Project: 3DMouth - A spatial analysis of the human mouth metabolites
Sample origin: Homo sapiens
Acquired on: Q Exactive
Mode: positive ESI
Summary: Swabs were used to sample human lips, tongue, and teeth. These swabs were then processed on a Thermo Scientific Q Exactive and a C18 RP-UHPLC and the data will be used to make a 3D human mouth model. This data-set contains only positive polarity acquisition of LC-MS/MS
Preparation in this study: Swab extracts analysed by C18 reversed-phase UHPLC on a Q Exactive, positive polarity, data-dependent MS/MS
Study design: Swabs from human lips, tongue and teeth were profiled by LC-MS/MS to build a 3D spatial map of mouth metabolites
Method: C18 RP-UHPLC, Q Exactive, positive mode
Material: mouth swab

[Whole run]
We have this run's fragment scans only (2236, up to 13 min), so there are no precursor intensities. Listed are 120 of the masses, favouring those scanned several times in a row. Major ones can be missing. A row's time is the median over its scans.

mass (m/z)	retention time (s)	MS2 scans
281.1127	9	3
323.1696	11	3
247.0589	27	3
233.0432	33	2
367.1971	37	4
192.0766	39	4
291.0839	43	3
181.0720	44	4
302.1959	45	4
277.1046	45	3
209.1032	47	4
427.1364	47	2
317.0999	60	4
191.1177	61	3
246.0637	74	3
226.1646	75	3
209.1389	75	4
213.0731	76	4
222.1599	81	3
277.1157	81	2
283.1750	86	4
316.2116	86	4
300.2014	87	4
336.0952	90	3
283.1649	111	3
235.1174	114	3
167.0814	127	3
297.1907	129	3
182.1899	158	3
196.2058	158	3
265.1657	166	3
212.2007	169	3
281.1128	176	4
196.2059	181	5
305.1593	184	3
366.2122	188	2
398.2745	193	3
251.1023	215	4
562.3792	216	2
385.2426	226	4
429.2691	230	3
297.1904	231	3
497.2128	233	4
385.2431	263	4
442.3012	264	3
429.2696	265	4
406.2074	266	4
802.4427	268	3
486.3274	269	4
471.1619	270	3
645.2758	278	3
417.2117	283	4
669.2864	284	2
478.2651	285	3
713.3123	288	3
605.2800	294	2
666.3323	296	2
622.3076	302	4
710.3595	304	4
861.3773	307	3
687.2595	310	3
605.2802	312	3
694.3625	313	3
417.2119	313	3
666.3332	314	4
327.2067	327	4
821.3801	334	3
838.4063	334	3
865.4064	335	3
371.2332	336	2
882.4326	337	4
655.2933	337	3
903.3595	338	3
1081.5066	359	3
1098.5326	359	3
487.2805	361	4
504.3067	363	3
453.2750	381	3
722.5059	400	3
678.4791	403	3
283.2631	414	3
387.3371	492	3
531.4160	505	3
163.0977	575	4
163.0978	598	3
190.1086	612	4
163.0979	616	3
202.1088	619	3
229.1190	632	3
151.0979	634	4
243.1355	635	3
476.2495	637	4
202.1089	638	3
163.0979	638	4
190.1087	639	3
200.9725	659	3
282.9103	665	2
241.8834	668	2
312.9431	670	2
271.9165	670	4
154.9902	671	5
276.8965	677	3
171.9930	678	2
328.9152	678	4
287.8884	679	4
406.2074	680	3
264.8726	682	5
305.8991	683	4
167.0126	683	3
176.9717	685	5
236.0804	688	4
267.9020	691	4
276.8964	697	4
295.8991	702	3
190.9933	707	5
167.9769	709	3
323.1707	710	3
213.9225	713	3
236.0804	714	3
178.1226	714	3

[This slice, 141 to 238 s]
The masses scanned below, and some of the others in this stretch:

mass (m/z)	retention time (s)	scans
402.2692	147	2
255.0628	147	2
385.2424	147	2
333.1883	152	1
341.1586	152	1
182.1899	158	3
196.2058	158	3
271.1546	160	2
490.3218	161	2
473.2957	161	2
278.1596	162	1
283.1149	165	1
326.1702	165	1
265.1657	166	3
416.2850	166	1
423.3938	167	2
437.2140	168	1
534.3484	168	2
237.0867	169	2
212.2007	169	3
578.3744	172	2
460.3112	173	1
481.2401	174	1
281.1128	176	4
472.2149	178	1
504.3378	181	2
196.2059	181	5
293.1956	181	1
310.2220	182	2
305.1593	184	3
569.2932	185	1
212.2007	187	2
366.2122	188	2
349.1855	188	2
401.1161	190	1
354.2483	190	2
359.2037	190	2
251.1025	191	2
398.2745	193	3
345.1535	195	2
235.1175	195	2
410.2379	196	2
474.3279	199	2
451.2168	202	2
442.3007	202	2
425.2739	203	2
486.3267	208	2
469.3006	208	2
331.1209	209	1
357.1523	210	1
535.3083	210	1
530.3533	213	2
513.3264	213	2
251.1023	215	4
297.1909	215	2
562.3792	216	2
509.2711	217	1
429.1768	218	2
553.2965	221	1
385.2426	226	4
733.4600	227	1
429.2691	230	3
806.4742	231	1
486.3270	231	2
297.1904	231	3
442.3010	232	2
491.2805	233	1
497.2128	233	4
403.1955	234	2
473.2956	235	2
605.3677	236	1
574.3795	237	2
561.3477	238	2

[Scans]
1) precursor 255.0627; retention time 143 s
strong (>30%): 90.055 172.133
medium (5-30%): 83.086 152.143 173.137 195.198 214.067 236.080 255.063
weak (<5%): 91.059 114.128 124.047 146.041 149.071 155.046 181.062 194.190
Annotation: Ion formula C10H16KO5+; adduct and structure open. Another ion of the same compound would help confirm this. Some main peaks are unassigned, so the spectrum may be mixed.

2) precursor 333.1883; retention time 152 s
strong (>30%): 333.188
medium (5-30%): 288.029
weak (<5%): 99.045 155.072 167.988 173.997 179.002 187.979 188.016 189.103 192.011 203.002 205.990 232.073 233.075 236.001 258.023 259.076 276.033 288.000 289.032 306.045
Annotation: Best ion formula, uncertain: C14H30NaO7+. Another ion of the same compound would help confirm this.

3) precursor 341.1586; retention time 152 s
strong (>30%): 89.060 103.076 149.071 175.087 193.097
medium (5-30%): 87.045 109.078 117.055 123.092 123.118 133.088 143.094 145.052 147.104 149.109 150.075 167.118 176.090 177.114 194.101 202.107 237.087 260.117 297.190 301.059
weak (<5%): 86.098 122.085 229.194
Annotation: Tentative formulas, best first: C11H26N4O6P+ 0.09. By mass alone: 123.092 C7H11N2+, 117.055 C5H9O3+, 109.078 C6H9N2+, 89.060 C4H9O2+, 87.045 C4H7O2+. Commonly read as 89.060 (polyethylene glycol unit), though other structures fit.

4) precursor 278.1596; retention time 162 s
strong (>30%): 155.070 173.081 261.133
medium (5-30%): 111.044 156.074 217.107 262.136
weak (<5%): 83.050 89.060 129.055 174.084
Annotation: Tentatively 1,4,7,10-tetraoxacyclohexadecane-11,16-dione, O=C1CCCCC(=O)OCCOCCOCCO1 (C12H20O6, [M+NH4]+).
Structure candidates for C12H20O6 [M+NH4]+, most likely first:
  1,4,7,10-tetraoxacyclohexadecane-11,16-dione, O=C1CCCCC(=O)OCCOCCOCCO1 61%
  other 39%
Assigned peaks:
  111.044 C6H7O2+
  173.081 C8H13O4+
  217.107 C10H17O5+ (C2H7NO lost)
  261.133 C12H21O6+ (NH3 lost)

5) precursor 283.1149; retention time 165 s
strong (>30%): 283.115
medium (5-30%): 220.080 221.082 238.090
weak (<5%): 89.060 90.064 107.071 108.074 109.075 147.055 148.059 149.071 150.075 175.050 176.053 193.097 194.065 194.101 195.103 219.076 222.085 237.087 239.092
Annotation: Elutes with scan 4, and the two masses fit one molecule, C12H20O6, as [M+NH4]+ there and [M+Na]+ here. So this ion is probably C12H20NaO6+.

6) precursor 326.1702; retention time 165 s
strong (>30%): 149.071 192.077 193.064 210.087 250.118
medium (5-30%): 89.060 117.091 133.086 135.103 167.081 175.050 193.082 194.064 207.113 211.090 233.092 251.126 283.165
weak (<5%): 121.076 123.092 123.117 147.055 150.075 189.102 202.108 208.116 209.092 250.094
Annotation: Best ion formula, uncertain: C15H24N3O5+.
Assigned peaks:
  89.060 C4H9O2+
  117.091 C6H13O2+
  149.071 C8H9N2O+
  167.081 C8H11N2O2+
  175.050 C9H7N2O2+
  189.102 C11H13N2O+
  192.077 C9H10N3O2+
  193.064 C12H7N3+•
  202.108 C9H16NO4+
  207.113 C11H15N2O2+
  210.087 C9H12N3O3+
  233.092 C12H13N2O3+
  250.118 C12H16N3O3+ (C3H8O2 lost)
  283.165 C14H23N2O4+ (HNCO lost)

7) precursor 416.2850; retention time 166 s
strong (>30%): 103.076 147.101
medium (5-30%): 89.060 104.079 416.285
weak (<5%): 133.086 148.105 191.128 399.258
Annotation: [M+NH4]+ of C18H38O9, probably COCCOCCOCCOCCOCCOCCOCCOCCOC. Class: Organooxygen compounds.
Structure candidates for C18H38O9 [M+NH4]+, most likely first:
  COCCOCCOCCOCCOCCOCCOCCOCCOC 79%
  other 21%
Assigned peaks:
  89.060 C4H9O2+
  103.076 C5H11O2+
  147.101 C7H15O3+
  416.285 precursor

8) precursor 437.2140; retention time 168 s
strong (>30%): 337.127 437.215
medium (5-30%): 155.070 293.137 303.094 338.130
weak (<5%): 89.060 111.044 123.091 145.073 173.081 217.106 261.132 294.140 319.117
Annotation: Comes out with scan 7, and together they fit one molecule, C18H38O9, as [M+NH4]+ there and [M+K]+ here. Tentatively COCCOCCOCCOCCOCCOCCOCCOCCOC (C18H38O9, [M+K]+). Class: Organooxygen compounds. Another ion of the same compound would help confirm this.
Assigned peaks:
  89.060 C4H9O2+
  173.081 C8H13O4+
  337.127 C12H26KO8+
  437.215 precursor

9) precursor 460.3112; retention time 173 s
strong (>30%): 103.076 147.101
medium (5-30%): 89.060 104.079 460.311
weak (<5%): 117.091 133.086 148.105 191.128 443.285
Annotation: [M+NH4]+ of C20H42O10, probably COCCOCCOCCOCCOCCOCCOCCOCCOCCOC. Class: Organooxygen compounds.
Structure candidates for C20H42O10 [M+NH4]+, most likely first:
  COCCOCCOCCOCCOCCOCCOCCOCCOCCOC 74%
  other 26%
Assigned peaks:
  89.060 C4H9O2+
  103.076 C5H11O2+
  147.101 C7H15O3+
  460.311 precursor

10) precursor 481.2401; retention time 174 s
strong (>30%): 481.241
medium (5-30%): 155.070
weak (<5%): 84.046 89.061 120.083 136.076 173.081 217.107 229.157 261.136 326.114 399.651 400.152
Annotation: Comes out with scan 9, and the two masses fit one molecule, C20H42O10, as [M+NH4]+ there and [M+K]+ here. From this scan alone: By mass alone: 89.061 C4H9O2+, 84.046 C4H6NO+. Commonly read as 89.061 (polyethylene glycol unit), 84.046 (glutamate or glutamine fragment), though other structures fit.

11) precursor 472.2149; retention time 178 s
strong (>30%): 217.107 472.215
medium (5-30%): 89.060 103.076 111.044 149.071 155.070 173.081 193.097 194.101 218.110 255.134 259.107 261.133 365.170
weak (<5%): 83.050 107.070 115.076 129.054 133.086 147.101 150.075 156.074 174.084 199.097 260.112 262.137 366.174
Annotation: By mass alone: 107.070 C4H11O3+, 89.060 C4H9O2+. Commonly read as 89.060 (polyethylene glycol unit), though other structures fit.

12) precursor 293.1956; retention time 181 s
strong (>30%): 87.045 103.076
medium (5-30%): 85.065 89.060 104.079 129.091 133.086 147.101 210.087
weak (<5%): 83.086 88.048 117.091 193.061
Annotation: Ion C14H29O6+, likely [M+H]+ of C14H28O6; structure open.
Structure candidates for C14H28O6 [M+H]+, most likely first:
  C=CCOCCOCCOCCOCCOCCOC 47%
  2,12-dimethyl-1,4,7,10,13,16-hexaoxacyclooctadecane, CC1COCCOCCOCC(C)OCCOCCO1 3%
  other 50%
Assigned peaks:
  85.065 C5H9O+
  87.045 C4H7O2+
  89.060 C4H9O2+
  103.076 C5H11O2+
  129.091 C7H13O2+
  147.101 C7H15O3+

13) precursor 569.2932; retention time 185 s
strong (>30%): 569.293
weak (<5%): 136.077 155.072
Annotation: Best ion formula, uncertain: C24H50NaO11S+. Another ion of the same compound would help confirm this.

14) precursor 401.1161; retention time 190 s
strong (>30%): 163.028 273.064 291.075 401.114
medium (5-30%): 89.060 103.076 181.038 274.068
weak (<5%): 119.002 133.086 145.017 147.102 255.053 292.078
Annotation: Tentative formulas, best first: C12H25N4O7S2+ 0.09. By mass alone: 89.060 C4H9O2+.

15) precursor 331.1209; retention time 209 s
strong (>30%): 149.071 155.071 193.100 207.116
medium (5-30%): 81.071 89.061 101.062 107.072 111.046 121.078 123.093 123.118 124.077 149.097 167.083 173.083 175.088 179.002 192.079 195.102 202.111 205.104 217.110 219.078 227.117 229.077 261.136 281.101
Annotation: Tentative formulas, best first: C17H20N2O3P+ 0.49. By mass alone: 149.097 C10H13O+, 124.077 C7H10NO+, 123.118 C9H15+, 123.093 C7H11N2+, 111.046 C6H7O2+, 89.061 C4H9O2+, 81.071 C6H9+. Commonly read as 89.061 (polyethylene glycol unit), though other structures fit.

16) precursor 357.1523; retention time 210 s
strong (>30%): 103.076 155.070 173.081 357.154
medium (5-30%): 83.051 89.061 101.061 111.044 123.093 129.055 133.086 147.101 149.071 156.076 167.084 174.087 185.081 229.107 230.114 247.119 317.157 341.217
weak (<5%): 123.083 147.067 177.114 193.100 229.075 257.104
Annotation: Best ion formula, uncertain: C17H25O8+.
Assigned peaks:
  83.051 C5H7O+
  89.061 C4H9O2+
  103.076 C5H11O2+
  111.044 C6H7O2+
  129.055 C6H9O3+
  147.101 C7H15O3+
  173.081 C8H13O4+
  185.081 C9H13O4+
  193.100 C15H13+
  229.107 C11H17O5+
  247.119 C11H19O6+
  357.154 precursor

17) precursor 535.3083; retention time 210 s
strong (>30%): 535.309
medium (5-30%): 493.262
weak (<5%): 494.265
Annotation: Tentatively C=CCOCCOCCOCCOCCOCCOCCOCCOCCOCCOCCOC (C24H48O11, [M+Na]+). This scan alone may not settle the call.
Structure candidates for C24H48O11 [M+Na]+, most likely first:
  C=CCOCCOCCOCCOCCOCCOCCOCCOCCOCCOCCOC 51%
  other 49%
Assigned peaks:
  493.262 C21H42NaO11+ (C3H6 lost)
  535.309 precursor

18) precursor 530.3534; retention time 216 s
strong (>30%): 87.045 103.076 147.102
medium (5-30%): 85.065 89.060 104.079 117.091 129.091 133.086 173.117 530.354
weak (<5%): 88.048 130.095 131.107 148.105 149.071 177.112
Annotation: Appears at about the same time as scan 17, and the two masses fit one molecule, C24H48O11, as [M+Na]+ there and [M+NH4]+ here. Tentatively C=CCOCCOCCOCCOCCOCCOCCOCCOCCOCCOCCOC (C24H48O11, [M+NH4]+).
Structure candidates for C24H48O11 [M+NH4]+, most likely first:
  C=CCOCCOCCOCCOCCOCCOCCOCCOCCOCCOCCOC 52%
  C=COCCCOCCOCCOCCOCCOCCOCCOCCOCCOCCOC 3%
  other 45%
Assigned peaks:
  85.065 C5H9O+
  87.045 C4H7O2+
  89.060 C4H9O2+
  103.076 C5H11O2+
  117.091 C6H13O2+
  129.091 C7H13O2+
  147.102 C7H15O3+
  173.117 C9H17O3+
  177.112 C8H17O4+
  530.354 precursor

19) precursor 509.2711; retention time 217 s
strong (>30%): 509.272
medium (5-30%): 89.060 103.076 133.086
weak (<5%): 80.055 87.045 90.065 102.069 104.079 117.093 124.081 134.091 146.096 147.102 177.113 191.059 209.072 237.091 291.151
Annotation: Best ion formula, uncertain: C22H46KO10+. Another ion of the same compound would help confirm this.
Assigned peaks:
  87.045 C4H7O2+
  89.060 C4H9O2+
  103.076 C5H11O2+
  117.093 C6H13O2+
  147.102 C7H15O3+
  177.113 C8H17O4+
  509.272 precursor

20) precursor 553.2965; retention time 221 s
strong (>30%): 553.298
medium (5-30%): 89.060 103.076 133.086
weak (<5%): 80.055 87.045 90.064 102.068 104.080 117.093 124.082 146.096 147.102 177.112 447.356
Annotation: Ion C24H50KO11+, likely [M+K]+ of C24H50O11; structure open. Class: Organooxygen compounds. Another ion of the same compound would help confirm this.
Assigned peaks:
  87.045 C4H7O2+
  89.060 C4H9O2+
  103.076 C5H11O2+
  117.093 C6H13O2+
  147.102 C7H15O3+
  177.112 C8H17O4+
  553.298 precursor

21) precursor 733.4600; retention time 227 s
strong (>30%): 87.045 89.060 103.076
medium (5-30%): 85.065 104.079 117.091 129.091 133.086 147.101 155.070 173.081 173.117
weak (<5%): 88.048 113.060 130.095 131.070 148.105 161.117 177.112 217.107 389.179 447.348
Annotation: Best ion formula, uncertain: C34H69O16+.
Structure candidates for C34H68O16 [M+H]+, most likely first:
  C=CCOCCOCCOCCOCCOCCOCCOCCOCCOCCOCCOCCOCCOCCOCCOCCOC 31%
  COCCOCCOCCOCCOCCOCCOCCOCCOCCOCCOCCOCCOCCOCCOC1CCCCO1 (in silico) 3%
  other 66%
Assigned peaks:
  85.065 C5H9O+
  87.045 C4H7O2+
  89.060 C4H9O2+
  103.076 C5H11O2+
  117.091 C6H13O2+
  129.091 C7H13O2+
  147.101 C7H15O3+
  173.081 C8H13O4+
  173.117 C9H17O3+
  177.112 C8H17O4+

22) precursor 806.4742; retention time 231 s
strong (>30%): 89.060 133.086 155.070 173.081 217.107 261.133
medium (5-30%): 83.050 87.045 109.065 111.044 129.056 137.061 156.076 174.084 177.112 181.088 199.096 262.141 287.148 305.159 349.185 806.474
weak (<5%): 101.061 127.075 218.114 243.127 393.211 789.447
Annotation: Best ion formula, uncertain: C36H72NO18+.
Structure candidates for C36H68O18 [M+NH4]+, most likely first:
  CC(C)(C)OC(=O)COCCOCCOCCOCCOCCOCCOCCOCCOCCOCCOCCOCCOC(=O)CCCCC(=O)O 23%
  other 77%
Assigned peaks:
  83.050 C5H7O+
  87.045 C4H7O2+
  89.060 C4H9O2+
  109.065 C7H9O+
  111.044 C6H7O2+
  127.075 C7H11O2+
  173.081 C8H13O4+
  177.112 C8H17O4+
  199.096 C10H15O4+
  217.107 C10H17O5+
  261.133 C12H21O6+
  287.148 C14H23O6+
  305.159 C14H25O7+
  349.185 C16H29O8+
  393.211 C18H33O9+
  789.447 C36H69O18+ (NH3 lost)
  806.474 precursor

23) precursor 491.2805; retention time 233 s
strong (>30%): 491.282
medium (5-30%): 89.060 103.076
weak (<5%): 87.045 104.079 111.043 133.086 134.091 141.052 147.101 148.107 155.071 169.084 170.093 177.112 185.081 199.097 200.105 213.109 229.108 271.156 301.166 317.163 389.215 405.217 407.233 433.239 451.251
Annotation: Best ion formula, uncertain: C22H44NaO10+.
Assigned peaks:
  87.045 C4H7O2+
  89.060 C4H9O2+
  103.076 C5H11O2+
  111.043 C6H7O2+
  141.052 C5H10NaO3+
  147.101 C7H15O3+
  169.084 C7H14NaO3+
  177.112 C8H17O4+
  185.081 C9H13O4+
  213.109 C9H18NaO4+
  229.108 C11H17O5+
  389.215 C17H34NaO8+
  433.239 C19H38NaO9+ (C3H6O lost)
  451.251 C19H40NaO10+ (C3H4 lost)
  491.282 precursor

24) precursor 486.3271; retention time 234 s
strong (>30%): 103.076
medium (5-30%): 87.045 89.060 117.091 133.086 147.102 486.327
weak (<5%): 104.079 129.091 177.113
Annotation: Tentatively C=CCOCCOCCOCCOCCOCCOCCOCCOCCOCCOC (C22H44O10, [M+NH4]+). Class: Organooxygen compounds.
Structure candidates for C22H44O10 [M+NH4]+, most likely first:
  C=CCOCCOCCOCCOCCOCCOCCOCCOCCOCCOC 60%
  other 40%
Assigned peaks:
  87.045 C4H7O2+
  89.060 C4H9O2+
  103.076 C5H11O2+
  117.091 C6H13O2+
  147.102 C7H15O3+
  486.327 precursor

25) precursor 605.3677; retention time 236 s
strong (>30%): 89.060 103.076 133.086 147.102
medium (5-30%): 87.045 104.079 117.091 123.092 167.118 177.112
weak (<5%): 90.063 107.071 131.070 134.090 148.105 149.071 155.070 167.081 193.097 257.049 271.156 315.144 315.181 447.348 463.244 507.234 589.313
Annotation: By mass alone: 123.092 C7H11N2+, 89.060 C4H9O2+, 87.045 C4H7O2+. Commonly read as 89.060 (polyethylene glycol unit), though other structures fit.

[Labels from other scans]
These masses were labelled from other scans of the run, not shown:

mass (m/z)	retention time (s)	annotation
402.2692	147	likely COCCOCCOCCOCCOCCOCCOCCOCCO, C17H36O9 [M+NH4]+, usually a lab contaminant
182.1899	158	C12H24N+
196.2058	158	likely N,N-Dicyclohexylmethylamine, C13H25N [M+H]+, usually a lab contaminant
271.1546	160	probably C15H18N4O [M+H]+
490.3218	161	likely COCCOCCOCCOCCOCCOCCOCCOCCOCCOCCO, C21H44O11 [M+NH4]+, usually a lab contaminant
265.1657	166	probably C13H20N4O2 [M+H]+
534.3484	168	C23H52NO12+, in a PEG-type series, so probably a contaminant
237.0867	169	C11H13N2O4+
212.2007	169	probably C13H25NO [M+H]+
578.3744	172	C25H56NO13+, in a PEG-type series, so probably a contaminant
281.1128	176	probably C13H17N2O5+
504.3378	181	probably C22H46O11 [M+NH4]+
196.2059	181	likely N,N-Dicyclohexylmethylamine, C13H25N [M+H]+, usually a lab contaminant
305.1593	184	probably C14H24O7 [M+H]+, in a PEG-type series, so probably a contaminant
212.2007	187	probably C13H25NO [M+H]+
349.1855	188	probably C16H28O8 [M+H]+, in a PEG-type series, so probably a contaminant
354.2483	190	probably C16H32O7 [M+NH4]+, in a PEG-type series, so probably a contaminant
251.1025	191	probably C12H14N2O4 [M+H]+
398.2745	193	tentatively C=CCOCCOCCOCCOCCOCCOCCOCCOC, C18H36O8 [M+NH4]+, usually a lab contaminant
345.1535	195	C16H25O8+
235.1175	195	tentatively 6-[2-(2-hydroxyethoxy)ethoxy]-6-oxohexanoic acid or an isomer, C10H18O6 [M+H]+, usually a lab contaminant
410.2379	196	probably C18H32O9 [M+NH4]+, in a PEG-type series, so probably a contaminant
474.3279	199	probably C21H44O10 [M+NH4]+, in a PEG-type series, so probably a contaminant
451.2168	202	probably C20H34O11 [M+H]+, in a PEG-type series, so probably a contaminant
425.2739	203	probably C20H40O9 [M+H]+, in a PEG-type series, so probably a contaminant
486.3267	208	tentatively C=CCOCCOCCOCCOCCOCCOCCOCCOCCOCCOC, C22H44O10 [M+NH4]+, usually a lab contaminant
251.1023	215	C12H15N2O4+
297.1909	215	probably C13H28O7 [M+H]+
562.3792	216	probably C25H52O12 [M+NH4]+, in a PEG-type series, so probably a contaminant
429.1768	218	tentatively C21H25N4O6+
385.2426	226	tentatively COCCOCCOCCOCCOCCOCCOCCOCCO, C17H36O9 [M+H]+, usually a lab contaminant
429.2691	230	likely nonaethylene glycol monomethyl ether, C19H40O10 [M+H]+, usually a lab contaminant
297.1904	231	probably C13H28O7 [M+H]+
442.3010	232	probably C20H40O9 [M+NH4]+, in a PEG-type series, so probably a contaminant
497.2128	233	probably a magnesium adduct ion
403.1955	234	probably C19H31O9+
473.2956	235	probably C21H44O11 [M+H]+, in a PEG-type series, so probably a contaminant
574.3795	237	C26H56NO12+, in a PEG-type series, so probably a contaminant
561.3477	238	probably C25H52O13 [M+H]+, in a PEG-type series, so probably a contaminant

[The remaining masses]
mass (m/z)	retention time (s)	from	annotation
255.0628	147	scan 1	probably C10H16KO5+ (the spectrum may be mixed)
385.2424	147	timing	probably [M+H]+ of the molecule that gives 402.2692 (likely COCCOCCOCCOCCOCCOCCOCCOCCO), usually a lab contaminant
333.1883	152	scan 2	tentatively C14H30NaO7+
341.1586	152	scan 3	unlabelled
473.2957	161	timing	probably [M+H]+ of the molecule that gives 490.3218 (likely COCCOCCOCCOCCOCCOCCOCCOCCOCCOCCO), usually a lab contaminant
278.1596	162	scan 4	tentatively 1,4,7,10-tetraoxacyclohexadecane-11,16-dione, C12H20O6 [M+NH4]+, usually a lab contaminant
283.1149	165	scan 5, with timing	probably [M+Na]+ of the molecule that gives 278.1596 (tentatively 1,4,7,10-tetraoxacyclohexadecane-11,16-dione), usually a lab contaminant
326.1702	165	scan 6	tentatively C15H24N3O5+
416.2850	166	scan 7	likely COCCOCCOCCOCCOCCOCCOCCOCCOC, C18H38O9 [M+NH4]+, usually a lab contaminant
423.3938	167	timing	probably [2M+H]+ of the molecule that gives 212.2007 (C13H25NO)
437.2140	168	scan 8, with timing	probably [M+K]+ of the molecule that gives 416.2850 (likely COCCOCCOCCOCCOCCOCCOCCOCCOC), usually a lab contaminant
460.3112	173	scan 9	likely COCCOCCOCCOCCOCCOCCOCCOCCOCCOC, C20H42O10 [M+NH4]+, usually a lab contaminant
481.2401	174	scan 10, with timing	probably [M+K]+ of the molecule that gives 460.3112 (likely COCCOCCOCCOCCOCCOCCOCCOCCOCCOC), usually a lab contaminant
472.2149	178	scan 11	unlabelled
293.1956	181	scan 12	probably C14H28O6 [M+H]+, in a PEG-type series, so probably a contaminant
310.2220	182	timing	probably [M+NH4]+ of the molecule that gives 293.1956 (C14H28O6), in a PEG-type series, so probably a contaminant
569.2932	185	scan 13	tentatively C24H50NaO11S+
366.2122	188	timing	probably [M+NH4]+ of the molecule that gives 349.1855 (C16H28O8), in a PEG-type series, so probably a contaminant
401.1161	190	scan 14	unlabelled
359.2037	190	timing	probably [M+Na]+ of the molecule that gives 354.2483 (C16H32O7), in a PEG-type series, so probably a contaminant
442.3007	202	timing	probably [M+NH4]+ of the molecule that gives 425.2739 (C20H40O9), in a PEG-type series, so probably a contaminant
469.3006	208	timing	probably [M+H]+ of the molecule that gives 486.3267 (tentatively C=CCOCCOCCOCCOCCOCCOCCOCCOCCOCCOC), usually a lab contaminant
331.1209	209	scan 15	unlabelled
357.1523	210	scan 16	tentatively C17H25O8+
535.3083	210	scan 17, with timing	probably [M+Na]+ of the molecule that gives 530.3533 (tentatively C=CCOCCOCCOCCOCCOCCOCCOCCOCCOCCOCCOC), usually a lab contaminant
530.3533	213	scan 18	tentatively C=CCOCCOCCOCCOCCOCCOCCOCCOCCOCCOCCOC, C24H48O11 [M+NH4]+, usually a lab contaminant
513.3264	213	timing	probably [M+H]+ of the molecule that gives 530.3533 (tentatively C=CCOCCOCCOCCOCCOCCOCCOCCOCCOCCOCCOC), usually a lab contaminant
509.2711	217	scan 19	tentatively C22H46KO10+
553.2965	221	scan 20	probably C24H50O11 [M+K]+
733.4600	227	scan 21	tentatively C34H69O16+, in a PEG-type series, so probably a contaminant
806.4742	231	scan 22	tentatively C36H72NO18+, in a PEG-type series, so probably a contaminant
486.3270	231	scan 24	tentatively C=CCOCCOCCOCCOCCOCCOCCOCCOCCOCCOC, C22H44O10 [M+NH4]+, usually a lab contaminant
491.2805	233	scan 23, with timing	probably [M+Na]+ of the molecule that gives 486.3270 (tentatively C=CCOCCOCCOCCOCCOCCOCCOCCOCCOCCOC), usually a lab contaminant
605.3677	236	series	probably a PEG-type polymer or detergent, in a series with steps of C2H4O

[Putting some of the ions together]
- At 147 s, 2 masses probably come from one molecule, likely COCCOCCOCCOCCOCCOCCOCCOCCO (C17H36O9), usually a lab contaminant: 402.2692 [M+NH4]+ and 385.2424 [M+H]+.
- At 161 s, 2 masses probably come from one molecule, likely COCCOCCOCCOCCOCCOCCOCCOCCOCCOCCO (C21H44O11), usually a lab contaminant: 490.3218 [M+NH4]+ and 473.2957 [M+H]+.
- At 162 s, 2 masses probably come from one molecule, tentatively 1,4,7,10-tetraoxacyclohexadecane-11,16-dione (C12H20O6), usually a lab contaminant: 278.1596 [M+NH4]+ and 283.1149 [M+Na]+.
- At 166 s, 2 masses probably come from one molecule, likely COCCOCCOCCOCCOCCOCCOCCOCCOC (C18H38O9), usually a lab contaminant: 416.2850 [M+NH4]+ and 437.2140 [M+K]+.
- At 169 s, 2 masses probably come from one molecule, C13H25NO: 212.2007 [M+H]+ and 423.3938 [2M+H]+.
- At 173 s, 2 masses probably come from one molecule, likely COCCOCCOCCOCCOCCOCCOCCOCCOCCOC (C20H42O10), usually a lab contaminant: 460.3112 [M+NH4]+ and 481.2401 [M+K]+.
- At 181 s, 2 masses probably come from one molecule, C14H28O6, in a PEG-type series, so probably a contaminant: 293.1956 [M+H]+ and 310.2220 [M+NH4]+.
- At 188 s, 2 masses probably come from one molecule, C16H28O8, in a PEG-type series, so probably a contaminant: 349.1855 [M+H]+ and 366.2122 [M+NH4]+.
- At 190 s, 2 masses probably come from one molecule, C16H32O7, in a PEG-type series, so probably a contaminant: 354.2483 [M+NH4]+ and 359.2037 [M+Na]+.
- At 203 s, 2 masses probably come from one molecule, C20H40O9, in a PEG-type series, so probably a contaminant: 425.2739 [M+H]+ and 442.3007 [M+NH4]+.
- At 208 s, 2 masses probably come from one molecule, tentatively C=CCOCCOCCOCCOCCOCCOCCOCCOCCOCCOC (C22H44O10), usually a lab contaminant: 486.3267 [M+NH4]+ and 469.3006 [M+H]+.
- At 213 s, 3 masses probably come from one molecule, tentatively C=CCOCCOCCOCCOCCOCCOCCOCCOCCOCCOCCOC (C24H48O11), usually a lab contaminant: 530.3533 [M+NH4]+, 513.3264 [M+H]+ and 535.3083 [M+Na]+.
- At 231 s, 2 masses probably come from one molecule, tentatively C=CCOCCOCCOCCOCCOCCOCCOCCOCCOCCOC (C22H44O10), usually a lab contaminant: 486.3270 [M+NH4]+ and 491.2805 [M+Na]+.